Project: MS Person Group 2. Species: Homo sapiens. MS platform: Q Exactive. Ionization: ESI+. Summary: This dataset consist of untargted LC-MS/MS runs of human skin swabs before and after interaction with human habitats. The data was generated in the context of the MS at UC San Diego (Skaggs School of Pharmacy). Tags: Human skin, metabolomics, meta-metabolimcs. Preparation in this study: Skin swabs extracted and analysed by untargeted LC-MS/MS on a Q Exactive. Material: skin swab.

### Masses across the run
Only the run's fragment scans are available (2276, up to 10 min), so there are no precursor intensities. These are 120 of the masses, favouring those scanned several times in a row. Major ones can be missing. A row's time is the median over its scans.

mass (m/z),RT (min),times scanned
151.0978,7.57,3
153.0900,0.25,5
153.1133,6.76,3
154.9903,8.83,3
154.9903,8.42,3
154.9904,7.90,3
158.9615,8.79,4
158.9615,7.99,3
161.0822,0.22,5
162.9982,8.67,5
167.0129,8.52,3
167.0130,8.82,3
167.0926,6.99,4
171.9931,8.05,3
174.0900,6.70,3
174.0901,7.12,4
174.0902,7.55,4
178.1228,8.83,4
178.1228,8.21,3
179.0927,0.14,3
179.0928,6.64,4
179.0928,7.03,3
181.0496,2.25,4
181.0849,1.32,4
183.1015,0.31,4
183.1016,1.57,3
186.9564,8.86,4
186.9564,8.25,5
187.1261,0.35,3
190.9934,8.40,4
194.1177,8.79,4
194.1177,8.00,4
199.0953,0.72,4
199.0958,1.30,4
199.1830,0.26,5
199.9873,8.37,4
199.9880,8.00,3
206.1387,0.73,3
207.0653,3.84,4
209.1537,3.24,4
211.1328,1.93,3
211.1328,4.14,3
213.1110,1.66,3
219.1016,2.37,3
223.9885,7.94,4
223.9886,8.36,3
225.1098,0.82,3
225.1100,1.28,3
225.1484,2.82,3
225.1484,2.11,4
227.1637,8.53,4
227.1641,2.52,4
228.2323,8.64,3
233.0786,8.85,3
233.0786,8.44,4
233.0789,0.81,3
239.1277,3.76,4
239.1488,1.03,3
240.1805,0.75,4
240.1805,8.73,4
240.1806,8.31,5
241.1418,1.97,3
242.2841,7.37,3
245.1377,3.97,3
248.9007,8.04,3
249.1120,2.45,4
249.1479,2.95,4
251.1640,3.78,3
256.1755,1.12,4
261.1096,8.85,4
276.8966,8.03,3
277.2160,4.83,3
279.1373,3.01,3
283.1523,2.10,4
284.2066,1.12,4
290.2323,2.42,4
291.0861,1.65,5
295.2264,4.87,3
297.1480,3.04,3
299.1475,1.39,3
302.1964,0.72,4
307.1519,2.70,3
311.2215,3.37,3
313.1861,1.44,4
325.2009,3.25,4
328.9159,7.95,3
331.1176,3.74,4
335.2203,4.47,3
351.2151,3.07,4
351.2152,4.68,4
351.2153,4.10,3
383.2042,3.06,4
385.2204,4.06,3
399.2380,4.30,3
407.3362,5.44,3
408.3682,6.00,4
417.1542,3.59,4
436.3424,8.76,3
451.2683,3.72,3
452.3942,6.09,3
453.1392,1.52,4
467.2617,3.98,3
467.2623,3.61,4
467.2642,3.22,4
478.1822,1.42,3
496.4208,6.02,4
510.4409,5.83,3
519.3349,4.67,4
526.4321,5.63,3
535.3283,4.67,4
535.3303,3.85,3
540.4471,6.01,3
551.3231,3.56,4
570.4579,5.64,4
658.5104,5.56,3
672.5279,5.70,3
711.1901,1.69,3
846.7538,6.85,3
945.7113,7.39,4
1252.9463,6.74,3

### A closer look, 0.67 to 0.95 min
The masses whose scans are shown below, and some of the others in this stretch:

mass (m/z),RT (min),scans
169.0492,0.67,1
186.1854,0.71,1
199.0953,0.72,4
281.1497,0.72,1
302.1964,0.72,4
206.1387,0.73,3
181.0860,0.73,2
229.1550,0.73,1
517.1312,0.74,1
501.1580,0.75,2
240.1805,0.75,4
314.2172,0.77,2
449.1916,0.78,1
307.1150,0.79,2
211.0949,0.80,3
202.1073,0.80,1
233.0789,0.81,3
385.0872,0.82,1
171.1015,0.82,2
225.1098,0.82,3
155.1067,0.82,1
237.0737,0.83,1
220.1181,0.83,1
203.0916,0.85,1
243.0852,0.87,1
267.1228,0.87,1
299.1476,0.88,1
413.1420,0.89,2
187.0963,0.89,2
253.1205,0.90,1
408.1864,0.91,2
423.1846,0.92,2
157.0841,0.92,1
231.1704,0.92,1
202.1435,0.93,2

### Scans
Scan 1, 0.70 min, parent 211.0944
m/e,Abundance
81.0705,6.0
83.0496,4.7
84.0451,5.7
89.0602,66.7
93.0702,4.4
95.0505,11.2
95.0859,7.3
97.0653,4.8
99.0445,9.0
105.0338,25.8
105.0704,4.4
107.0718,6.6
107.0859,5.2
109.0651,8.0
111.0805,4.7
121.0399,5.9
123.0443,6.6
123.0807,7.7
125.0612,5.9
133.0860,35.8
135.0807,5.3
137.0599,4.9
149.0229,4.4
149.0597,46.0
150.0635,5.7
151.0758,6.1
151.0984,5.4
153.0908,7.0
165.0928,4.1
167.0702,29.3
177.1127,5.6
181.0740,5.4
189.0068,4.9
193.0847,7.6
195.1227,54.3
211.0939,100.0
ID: Ion formula C9H16NaO4+; adduct and structure open. Another ion of the same compound would help confirm this.
Peaks:
m/z 81.0705 C6H9+
m/z 83.0496 C5H7O+
m/z 89.0602 C4H9O2+
m/z 93.0702 C7H9+
m/z 95.0859 C7H11+
m/z 97.0653 C6H9O+
m/z 99.0445 C5H7O2+
m/z 105.0338 C7H5O+
m/z 105.0704 C8H9+
m/z 107.0859 C8H11+
m/z 109.0651 C7H9O+
m/z 111.0805 C7H11O+
m/z 123.0443 C7H7O2+
m/z 133.0860 C6H13O3+ loss of C3H3NaO
m/z 135.0807 C9H11O+
m/z 137.0599 C8H9O2+
m/z 151.0758 C9H11O2+
m/z 153.0908 C9H13O2+
m/z 211.0939 C9H16NaO4+ precursor

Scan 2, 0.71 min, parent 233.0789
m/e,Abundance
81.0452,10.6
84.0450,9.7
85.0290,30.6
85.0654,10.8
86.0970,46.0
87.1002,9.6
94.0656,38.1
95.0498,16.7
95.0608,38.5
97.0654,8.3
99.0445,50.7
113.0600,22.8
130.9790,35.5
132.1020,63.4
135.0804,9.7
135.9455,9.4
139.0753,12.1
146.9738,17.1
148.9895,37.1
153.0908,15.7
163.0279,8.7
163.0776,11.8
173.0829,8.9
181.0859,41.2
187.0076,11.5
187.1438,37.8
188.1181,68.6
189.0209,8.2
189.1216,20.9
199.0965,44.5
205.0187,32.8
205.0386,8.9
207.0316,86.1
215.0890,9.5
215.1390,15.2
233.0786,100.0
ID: Small ions: 135.0804 C9H11O+, 113.0600 C6H9O2+, 99.0445 C5H7O2+, 97.0654 C6H9O+, 95.0608 C5H7N2+, 95.0498 C6H7O+, 94.0656 C6H8N+, 86.0970 C5H12N+, 85.0654 C5H9O+, 85.0290 C4H5O2+, 84.0450 C4H6NO+, 81.0452 C4H5N2+. Often a marker: 86.0970 (leucine or isoleucine immonium); isomers are possible.

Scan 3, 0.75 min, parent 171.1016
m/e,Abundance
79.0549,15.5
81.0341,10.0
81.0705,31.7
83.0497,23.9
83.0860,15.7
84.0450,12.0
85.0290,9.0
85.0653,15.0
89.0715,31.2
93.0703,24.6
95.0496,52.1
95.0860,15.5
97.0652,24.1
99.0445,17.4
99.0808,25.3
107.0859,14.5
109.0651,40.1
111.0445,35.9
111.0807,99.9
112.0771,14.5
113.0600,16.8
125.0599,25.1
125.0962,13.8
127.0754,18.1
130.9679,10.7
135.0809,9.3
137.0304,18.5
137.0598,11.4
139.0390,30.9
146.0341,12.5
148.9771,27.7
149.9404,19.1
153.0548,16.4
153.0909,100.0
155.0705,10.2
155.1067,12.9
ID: Ion formula C9H15O3+; adduct and structure open.
Peaks:
m/z 79.0549 C6H7+ loss of C3H8O3
m/z 81.0341 C5H5O+ loss of C4H10O2
m/z 81.0705 C6H9+ loss of C3H6O3
m/z 83.0497 C5H7O+ loss of C4H8O2
m/z 83.0860 C6H11+ loss of C3H4O3
m/z 85.0290 C4H5O2+ loss of C5H10O
m/z 85.0653 C5H9O+ loss of C4H6O2
m/z 93.0703 C7H9+ loss of C2H6O3
m/z 95.0496 C6H7O+ loss of C3H8O2
m/z 95.0860 C7H11+ loss of C2H4O3
m/z 97.0652 C6H9O+ loss of C3H6O2
m/z 99.0445 C5H7O2+ loss of C4H8O
m/z 99.0808 C6H11O+ loss of C3H4O2
m/z 107.0859 C8H11+ loss of CH2O2 + H2O
m/z 109.0651 C7H9O+ loss of C2H6O2
m/z 111.0445 C6H7O2+ loss of C3H8O
m/z 111.0807 C7H11O+ loss of C2H4O2
m/z 113.0600 C6H9O2+ loss of C3H6O
m/z 125.0599 C7H9O2+ loss of C2H6O
m/z 127.0754 C7H11O2+ loss of C2H4O
m/z 135.0809 C9H11O+ loss of 2 H2O
m/z 137.0598 C8H9O2+
m/z 153.0909 C9H13O2+ loss of H2O
m/z 155.0705 C8H11O3+ loss of CH4

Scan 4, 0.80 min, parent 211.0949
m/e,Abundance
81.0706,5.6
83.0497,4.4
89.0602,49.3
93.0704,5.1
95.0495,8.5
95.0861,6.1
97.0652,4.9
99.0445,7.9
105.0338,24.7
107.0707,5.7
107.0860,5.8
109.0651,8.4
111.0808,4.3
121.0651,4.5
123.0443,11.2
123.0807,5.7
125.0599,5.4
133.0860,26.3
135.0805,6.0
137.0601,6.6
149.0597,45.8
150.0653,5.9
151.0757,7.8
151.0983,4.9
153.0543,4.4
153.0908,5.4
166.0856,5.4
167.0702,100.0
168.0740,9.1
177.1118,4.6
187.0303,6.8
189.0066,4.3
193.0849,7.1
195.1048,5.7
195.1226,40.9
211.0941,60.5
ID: Best ion formula, uncertain: C9H16NaO4+. This spectrum alone may not be enough to confirm it.

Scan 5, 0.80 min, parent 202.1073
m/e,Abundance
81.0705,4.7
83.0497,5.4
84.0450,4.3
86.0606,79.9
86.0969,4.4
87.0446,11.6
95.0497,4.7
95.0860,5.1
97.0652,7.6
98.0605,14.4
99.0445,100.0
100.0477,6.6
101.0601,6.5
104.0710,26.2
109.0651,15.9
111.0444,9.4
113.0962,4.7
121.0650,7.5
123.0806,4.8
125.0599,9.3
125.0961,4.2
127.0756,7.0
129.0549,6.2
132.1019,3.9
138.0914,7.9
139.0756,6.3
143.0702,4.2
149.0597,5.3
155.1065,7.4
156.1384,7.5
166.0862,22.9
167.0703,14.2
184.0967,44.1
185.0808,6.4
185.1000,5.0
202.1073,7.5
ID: Ion formula C9H16NO4+; adduct and structure open. May be an in-source fragment.
Peaks:
m/z 81.0705 C6H9+
m/z 83.0497 C5H7O+
m/z 84.0450 C4H6NO+
m/z 86.0606 C4H8NO+
m/z 86.0969 C5H12N+
m/z 87.0446 C4H7O2+
m/z 95.0497 C6H7O+
m/z 95.0860 C7H11+
m/z 97.0652 C6H9O+
m/z 98.0605 C5H8NO+
m/z 99.0445 C5H7O2+
m/z 101.0601 C5H9O2+
m/z 104.0710 C4H10NO2+ loss of C5H6O2
m/z 109.0651 C7H9O+ loss of C2H7NO3
m/z 111.0444 C6H7O2+ loss of C3H9NO2
m/z 113.0962 C7H13O+ loss of C2H3NO3
m/z 121.0650 C8H9O+
m/z 125.0599 C7H9O2+ loss of C2H7NO2
m/z 127.0756 C7H11O2+ loss of C2H5NO2
m/z 129.0549 C6H9O3+ loss of C3H7NO
m/z 138.0914 C8H12NO+ loss of CH2O2 + H2O
m/z 139.0756 C8H11O2+ loss of CH5NO2
m/z 143.0702 C7H11O3+ loss of C2H5NO
m/z 149.0597 C9H9O2+ loss of 2 H2O + NH3
m/z 166.0862 C9H12NO2+ loss of 2 H2O
m/z 167.0703 C9H11O3+ loss of H2O + NH3
m/z 184.0967 C9H14NO3+ loss of H2O
m/z 185.0808 C9H13O4+ loss of NH3
m/z 202.1073 C9H16NO4+ precursor

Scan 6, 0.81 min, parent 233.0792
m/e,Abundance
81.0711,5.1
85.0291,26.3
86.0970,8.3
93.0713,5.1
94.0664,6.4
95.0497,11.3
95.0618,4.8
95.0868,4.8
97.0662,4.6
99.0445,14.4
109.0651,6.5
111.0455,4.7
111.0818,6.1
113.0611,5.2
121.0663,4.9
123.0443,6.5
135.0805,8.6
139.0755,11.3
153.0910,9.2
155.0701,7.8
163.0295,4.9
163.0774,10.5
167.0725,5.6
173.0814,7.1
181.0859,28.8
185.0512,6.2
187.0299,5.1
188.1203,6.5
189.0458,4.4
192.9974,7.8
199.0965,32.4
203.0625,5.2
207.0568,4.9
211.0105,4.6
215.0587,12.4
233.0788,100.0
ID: Small ions: 135.0805 C9H11O+, 123.0443 C7H7O2+, 109.0651 C7H9O+, 99.0445 C5H7O2+, 95.0497 C6H7O+, 86.0970 C5H12N+, 85.0291 C4H5O2+. Often a marker: 86.0970 (leucine or isoleucine immonium); isomers are possible.

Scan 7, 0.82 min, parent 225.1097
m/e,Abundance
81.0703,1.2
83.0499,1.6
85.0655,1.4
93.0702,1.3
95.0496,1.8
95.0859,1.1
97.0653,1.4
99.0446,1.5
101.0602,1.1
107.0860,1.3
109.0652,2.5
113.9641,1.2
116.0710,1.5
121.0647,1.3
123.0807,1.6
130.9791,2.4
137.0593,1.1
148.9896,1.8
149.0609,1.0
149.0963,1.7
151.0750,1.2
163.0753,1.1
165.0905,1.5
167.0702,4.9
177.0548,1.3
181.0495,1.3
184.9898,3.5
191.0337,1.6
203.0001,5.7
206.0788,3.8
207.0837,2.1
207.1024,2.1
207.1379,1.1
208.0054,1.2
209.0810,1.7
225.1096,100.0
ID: Ion C10H18NaO4+, likely [M+Na]+ of C10H18O4; structure open.

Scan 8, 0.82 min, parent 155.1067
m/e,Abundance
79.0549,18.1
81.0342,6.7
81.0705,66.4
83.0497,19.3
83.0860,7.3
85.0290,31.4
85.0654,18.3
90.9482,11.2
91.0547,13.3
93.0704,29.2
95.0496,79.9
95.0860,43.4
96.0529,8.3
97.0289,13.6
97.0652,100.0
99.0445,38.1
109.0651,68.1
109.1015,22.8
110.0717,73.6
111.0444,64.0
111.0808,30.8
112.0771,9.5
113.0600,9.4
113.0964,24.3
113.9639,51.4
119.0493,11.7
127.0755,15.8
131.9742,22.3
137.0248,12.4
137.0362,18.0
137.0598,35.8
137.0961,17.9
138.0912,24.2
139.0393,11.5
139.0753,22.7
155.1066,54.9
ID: Ion C9H15O2+, likely [M+H]+ of C9H14O2; structure open.
Peaks:
m/z 79.0549 C6H7+ loss of C3H8O2
m/z 81.0342 C5H5O+ loss of C4H10O
m/z 81.0705 C6H9+ loss of C3H6O2
m/z 83.0497 C5H7O+ loss of C4H8O
m/z 83.0860 C6H11+ loss of C3H4O2
m/z 85.0290 C4H5O2+ loss of C5H10
m/z 85.0654 C5H9O+ loss of C4H6O
m/z 91.0547 C7H7+
m/z 93.0704 C7H9+ loss of C2H6O2
m/z 95.0496 C6H7O+ loss of C3H8O
m/z 95.0860 C7H11+ loss of C2H4O2
m/z 97.0289 C5H5O2+ loss of C4H10
m/z 97.0652 C6H9O+ loss of C3H6O
m/z 99.0445 C5H7O2+ loss of C4H8
m/z 109.0651 C7H9O+ loss of C2H6O
m/z 109.1015 C8H13+ loss of CH2O2
m/z 111.0444 C6H7O2+ loss of C3H8
m/z 111.0808 C7H11O+ loss of C2H4O
m/z 113.0600 C6H9O2+ loss of C3H6
m/z 113.0964 C7H13O+ loss of C2H2O
m/z 127.0755 C7H11O2+ loss of C2H4
m/z 137.0961 C9H13O+ loss of H2O
m/z 139.0753 C8H11O2+ loss of CH4
m/z 155.1066 C9H15O2+ precursor

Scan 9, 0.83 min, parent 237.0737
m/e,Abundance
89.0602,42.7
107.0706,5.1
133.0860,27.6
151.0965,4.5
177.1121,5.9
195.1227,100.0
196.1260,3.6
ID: Small ions: 133.0860 C6H13O3+, 107.0706 C4H11O3+, 89.0602 C4H9O2+. Often a marker: 133.0860 (polyethylene glycol unit), 89.0602 (polyethylene glycol unit); isomers are possible.

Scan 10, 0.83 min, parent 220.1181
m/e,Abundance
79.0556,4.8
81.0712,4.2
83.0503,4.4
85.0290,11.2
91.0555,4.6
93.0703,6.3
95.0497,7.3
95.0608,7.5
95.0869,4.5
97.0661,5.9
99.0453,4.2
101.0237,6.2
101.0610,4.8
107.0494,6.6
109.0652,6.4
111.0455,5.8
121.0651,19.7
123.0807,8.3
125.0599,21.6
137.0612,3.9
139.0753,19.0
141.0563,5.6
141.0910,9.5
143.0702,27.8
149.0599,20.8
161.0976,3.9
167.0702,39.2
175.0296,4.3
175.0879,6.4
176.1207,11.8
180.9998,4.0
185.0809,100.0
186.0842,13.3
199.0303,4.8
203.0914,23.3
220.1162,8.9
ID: Ion formula C9H18NO5+; adduct and structure open.
Peaks:
m/z 85.0290 C4H5O2+
m/z 93.0703 C7H9+
m/z 95.0497 C6H7O+
m/z 101.0237 C4H5O3+
m/z 107.0494 C7H7O+
m/z 109.0652 C7H9O+
m/z 121.0651 C8H9O+
m/z 125.0599 C7H9O2+
m/z 139.0753 C8H11O2+
m/z 141.0910 C8H13O2+ loss of CH5NO3
m/z 143.0702 C7H11O3+ loss of C2H7NO2
m/z 149.0599 C9H9O2+
m/z 167.0702 C9H11O3+ loss of 2 H2O + NH3
m/z 185.0809 C9H13O4+ loss of H2O + NH3
m/z 203.0914 C9H15O5+ loss of NH3
m/z 220.1162 C9H18NO5+ precursor

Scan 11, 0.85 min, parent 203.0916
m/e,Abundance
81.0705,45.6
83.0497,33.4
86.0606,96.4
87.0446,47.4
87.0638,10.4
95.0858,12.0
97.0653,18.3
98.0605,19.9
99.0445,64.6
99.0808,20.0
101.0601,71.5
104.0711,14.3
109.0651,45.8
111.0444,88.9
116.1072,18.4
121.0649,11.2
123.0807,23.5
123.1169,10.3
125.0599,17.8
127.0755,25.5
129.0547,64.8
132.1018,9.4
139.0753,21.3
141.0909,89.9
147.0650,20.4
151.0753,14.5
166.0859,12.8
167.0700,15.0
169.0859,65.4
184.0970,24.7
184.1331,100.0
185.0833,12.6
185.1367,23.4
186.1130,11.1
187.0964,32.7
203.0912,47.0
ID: Ion formula C9H15O5+; adduct and structure open.
Peaks:
m/z 81.0705 C6H9+
m/z 83.0497 C5H7O+
m/z 87.0446 C4H7O2+
m/z 95.0858 C7H11+
m/z 97.0653 C6H9O+
m/z 99.0445 C5H7O2+
m/z 99.0808 C6H11O+
m/z 101.0601 C5H9O2+
m/z 109.0651 C7H9O+ loss of C2H6O4
m/z 111.0444 C6H7O2+ loss of C3H8O3
m/z 121.0649 C8H9O+
m/z 125.0599 C7H9O2+ loss of C2H6O3
m/z 127.0755 C7H11O2+ loss of C2H4O3
m/z 129.0547 C6H9O3+ loss of C3H6O2
m/z 139.0753 C8H11O2+ loss of CH2O2 + H2O
m/z 141.0909 C8H13O2+ loss of CH2O3
m/z 147.0650 C6H11O4+ loss of C3H4O
m/z 167.0700 C9H11O3+ loss of 2 H2O
m/z 203.0912 C9H15O5+ precursor

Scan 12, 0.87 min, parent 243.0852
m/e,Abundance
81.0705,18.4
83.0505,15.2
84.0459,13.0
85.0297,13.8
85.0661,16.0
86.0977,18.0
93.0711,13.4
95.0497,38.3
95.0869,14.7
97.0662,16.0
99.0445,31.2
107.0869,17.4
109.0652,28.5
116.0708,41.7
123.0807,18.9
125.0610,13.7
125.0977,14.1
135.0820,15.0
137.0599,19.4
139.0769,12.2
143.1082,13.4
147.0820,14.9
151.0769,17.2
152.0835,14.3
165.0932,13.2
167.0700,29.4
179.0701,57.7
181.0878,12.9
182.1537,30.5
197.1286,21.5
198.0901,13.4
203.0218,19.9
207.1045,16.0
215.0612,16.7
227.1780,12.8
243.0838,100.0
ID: Precursor loses CH2O2 + H2O to 179.0701. Small ions: 109.0652 C7H9O+, 99.0445 C5H7O2+, 95.0497 C6H7O+, 81.0705 C6H9+.

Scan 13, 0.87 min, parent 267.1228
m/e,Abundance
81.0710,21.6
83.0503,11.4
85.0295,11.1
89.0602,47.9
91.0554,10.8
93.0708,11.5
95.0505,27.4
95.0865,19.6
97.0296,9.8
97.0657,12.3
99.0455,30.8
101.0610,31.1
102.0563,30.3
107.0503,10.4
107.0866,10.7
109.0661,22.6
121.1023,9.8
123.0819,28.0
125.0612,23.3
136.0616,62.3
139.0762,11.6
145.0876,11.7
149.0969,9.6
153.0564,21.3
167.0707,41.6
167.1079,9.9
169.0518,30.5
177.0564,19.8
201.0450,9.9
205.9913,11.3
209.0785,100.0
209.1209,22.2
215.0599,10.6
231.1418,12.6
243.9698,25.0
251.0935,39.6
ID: Small ions: 149.0969 C10H13O+, 89.0602 C4H9O2+. Often a marker: 89.0602 (polyethylene glycol unit); isomers are possible.

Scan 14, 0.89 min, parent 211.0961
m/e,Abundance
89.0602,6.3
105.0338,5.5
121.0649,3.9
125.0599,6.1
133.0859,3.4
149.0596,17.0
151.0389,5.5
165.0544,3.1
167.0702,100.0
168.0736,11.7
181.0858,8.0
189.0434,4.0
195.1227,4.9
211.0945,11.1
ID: Best ion formula, uncertain: C11H15O4+. A better scan would help confirm this.
Peaks:
m/z 89.0602 C4H9O2+
m/z 105.0338 C7H5O+
m/z 125.0599 C7H9O2+ loss of C4H6O2
m/z 149.0596 C9H9O2+ loss of C2H6O2
m/z 151.0389 C8H7O3+ loss of C3H8O
m/z 167.0702 C9H11O3+ loss of C2H4O
m/z 181.0858 C10H13O3+ loss of CH2O
m/z 211.0945 C11H15O4+ precursor

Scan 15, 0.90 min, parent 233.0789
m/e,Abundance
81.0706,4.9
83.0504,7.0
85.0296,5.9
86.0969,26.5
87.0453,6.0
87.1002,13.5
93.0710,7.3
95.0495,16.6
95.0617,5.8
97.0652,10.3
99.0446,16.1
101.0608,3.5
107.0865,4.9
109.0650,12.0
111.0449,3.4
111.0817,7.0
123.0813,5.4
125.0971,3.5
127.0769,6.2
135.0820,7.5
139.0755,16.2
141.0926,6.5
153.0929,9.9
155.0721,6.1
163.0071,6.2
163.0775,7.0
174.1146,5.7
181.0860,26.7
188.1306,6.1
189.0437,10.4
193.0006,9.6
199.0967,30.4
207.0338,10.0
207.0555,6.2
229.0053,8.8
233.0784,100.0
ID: Small ions: 111.0449 C6H7O2+, 109.0650 C7H9O+, 99.0446 C5H7O2+, 97.0652 C6H9O+, 95.0495 C6H7O+, 86.0969 C5H12N+, 81.0706 C6H9+. Often a marker: 86.0969 (leucine or isoleucine immonium); isomers are possible.

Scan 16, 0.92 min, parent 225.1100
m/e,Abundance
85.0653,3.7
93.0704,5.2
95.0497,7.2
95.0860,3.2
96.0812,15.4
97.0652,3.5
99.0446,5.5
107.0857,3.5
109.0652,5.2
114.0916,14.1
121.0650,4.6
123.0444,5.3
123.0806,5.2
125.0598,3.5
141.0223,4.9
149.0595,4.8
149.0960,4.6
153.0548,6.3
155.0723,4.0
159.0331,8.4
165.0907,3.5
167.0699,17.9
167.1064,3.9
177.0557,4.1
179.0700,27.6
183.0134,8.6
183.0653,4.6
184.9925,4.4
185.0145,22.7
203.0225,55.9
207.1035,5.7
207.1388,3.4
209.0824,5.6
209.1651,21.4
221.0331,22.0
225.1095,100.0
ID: Ion C10H18NaO4+, likely [M+Na]+ of C10H18O4; structure open. Much of the strong signal is not assigned to this ion.

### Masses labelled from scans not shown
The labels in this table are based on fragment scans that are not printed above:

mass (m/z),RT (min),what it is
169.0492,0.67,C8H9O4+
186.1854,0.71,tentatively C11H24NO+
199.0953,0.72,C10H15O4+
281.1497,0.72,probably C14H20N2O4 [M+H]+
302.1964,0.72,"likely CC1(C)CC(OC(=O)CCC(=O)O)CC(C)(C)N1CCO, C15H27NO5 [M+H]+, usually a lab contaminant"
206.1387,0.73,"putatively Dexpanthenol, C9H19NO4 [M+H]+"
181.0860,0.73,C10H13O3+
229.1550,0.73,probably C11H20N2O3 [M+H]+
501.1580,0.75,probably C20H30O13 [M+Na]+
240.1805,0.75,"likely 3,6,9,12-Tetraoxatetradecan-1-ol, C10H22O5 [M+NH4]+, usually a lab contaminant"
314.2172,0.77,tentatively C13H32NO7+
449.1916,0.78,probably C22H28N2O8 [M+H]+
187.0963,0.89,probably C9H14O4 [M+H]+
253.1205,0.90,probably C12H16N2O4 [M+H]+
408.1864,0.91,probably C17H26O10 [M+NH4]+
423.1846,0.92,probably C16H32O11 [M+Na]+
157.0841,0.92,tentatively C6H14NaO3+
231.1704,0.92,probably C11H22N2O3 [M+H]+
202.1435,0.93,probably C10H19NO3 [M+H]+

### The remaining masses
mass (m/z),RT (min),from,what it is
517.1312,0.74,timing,probably [M+K]+ of the molecule that gives 501.1580 (C20H30O13)
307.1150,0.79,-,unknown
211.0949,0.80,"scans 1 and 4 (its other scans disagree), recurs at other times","probably C9H16NaO4+ (perhaps background, or a peak's tail)"
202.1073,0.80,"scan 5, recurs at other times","C9H16NO4+ (perhaps background, or a peak's tail)"
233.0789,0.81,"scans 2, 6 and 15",unknown
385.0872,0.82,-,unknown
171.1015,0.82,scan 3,C9H15O3+
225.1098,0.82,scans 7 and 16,probably C10H18O4 [M+Na]+
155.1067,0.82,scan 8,probably C9H14O2 [M+H]+
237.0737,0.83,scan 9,unknown
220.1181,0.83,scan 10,C9H18NO5+
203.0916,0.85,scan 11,C9H15O5+
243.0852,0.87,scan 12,unknown
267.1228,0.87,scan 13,unknown
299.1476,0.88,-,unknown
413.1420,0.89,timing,probably [M+Na]+ of the molecule that gives 408.1864 (C17H26O10)

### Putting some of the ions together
- At 0.75 min, 2 masses probably come from one molecule, C20H30O13: 501.1580 [M+Na]+ and 517.1312 [M+K]+.
- At 0.91 min, 2 masses probably come from one molecule, C17H26O10: 408.1864 [M+NH4]+ and 413.1420 [M+Na]+.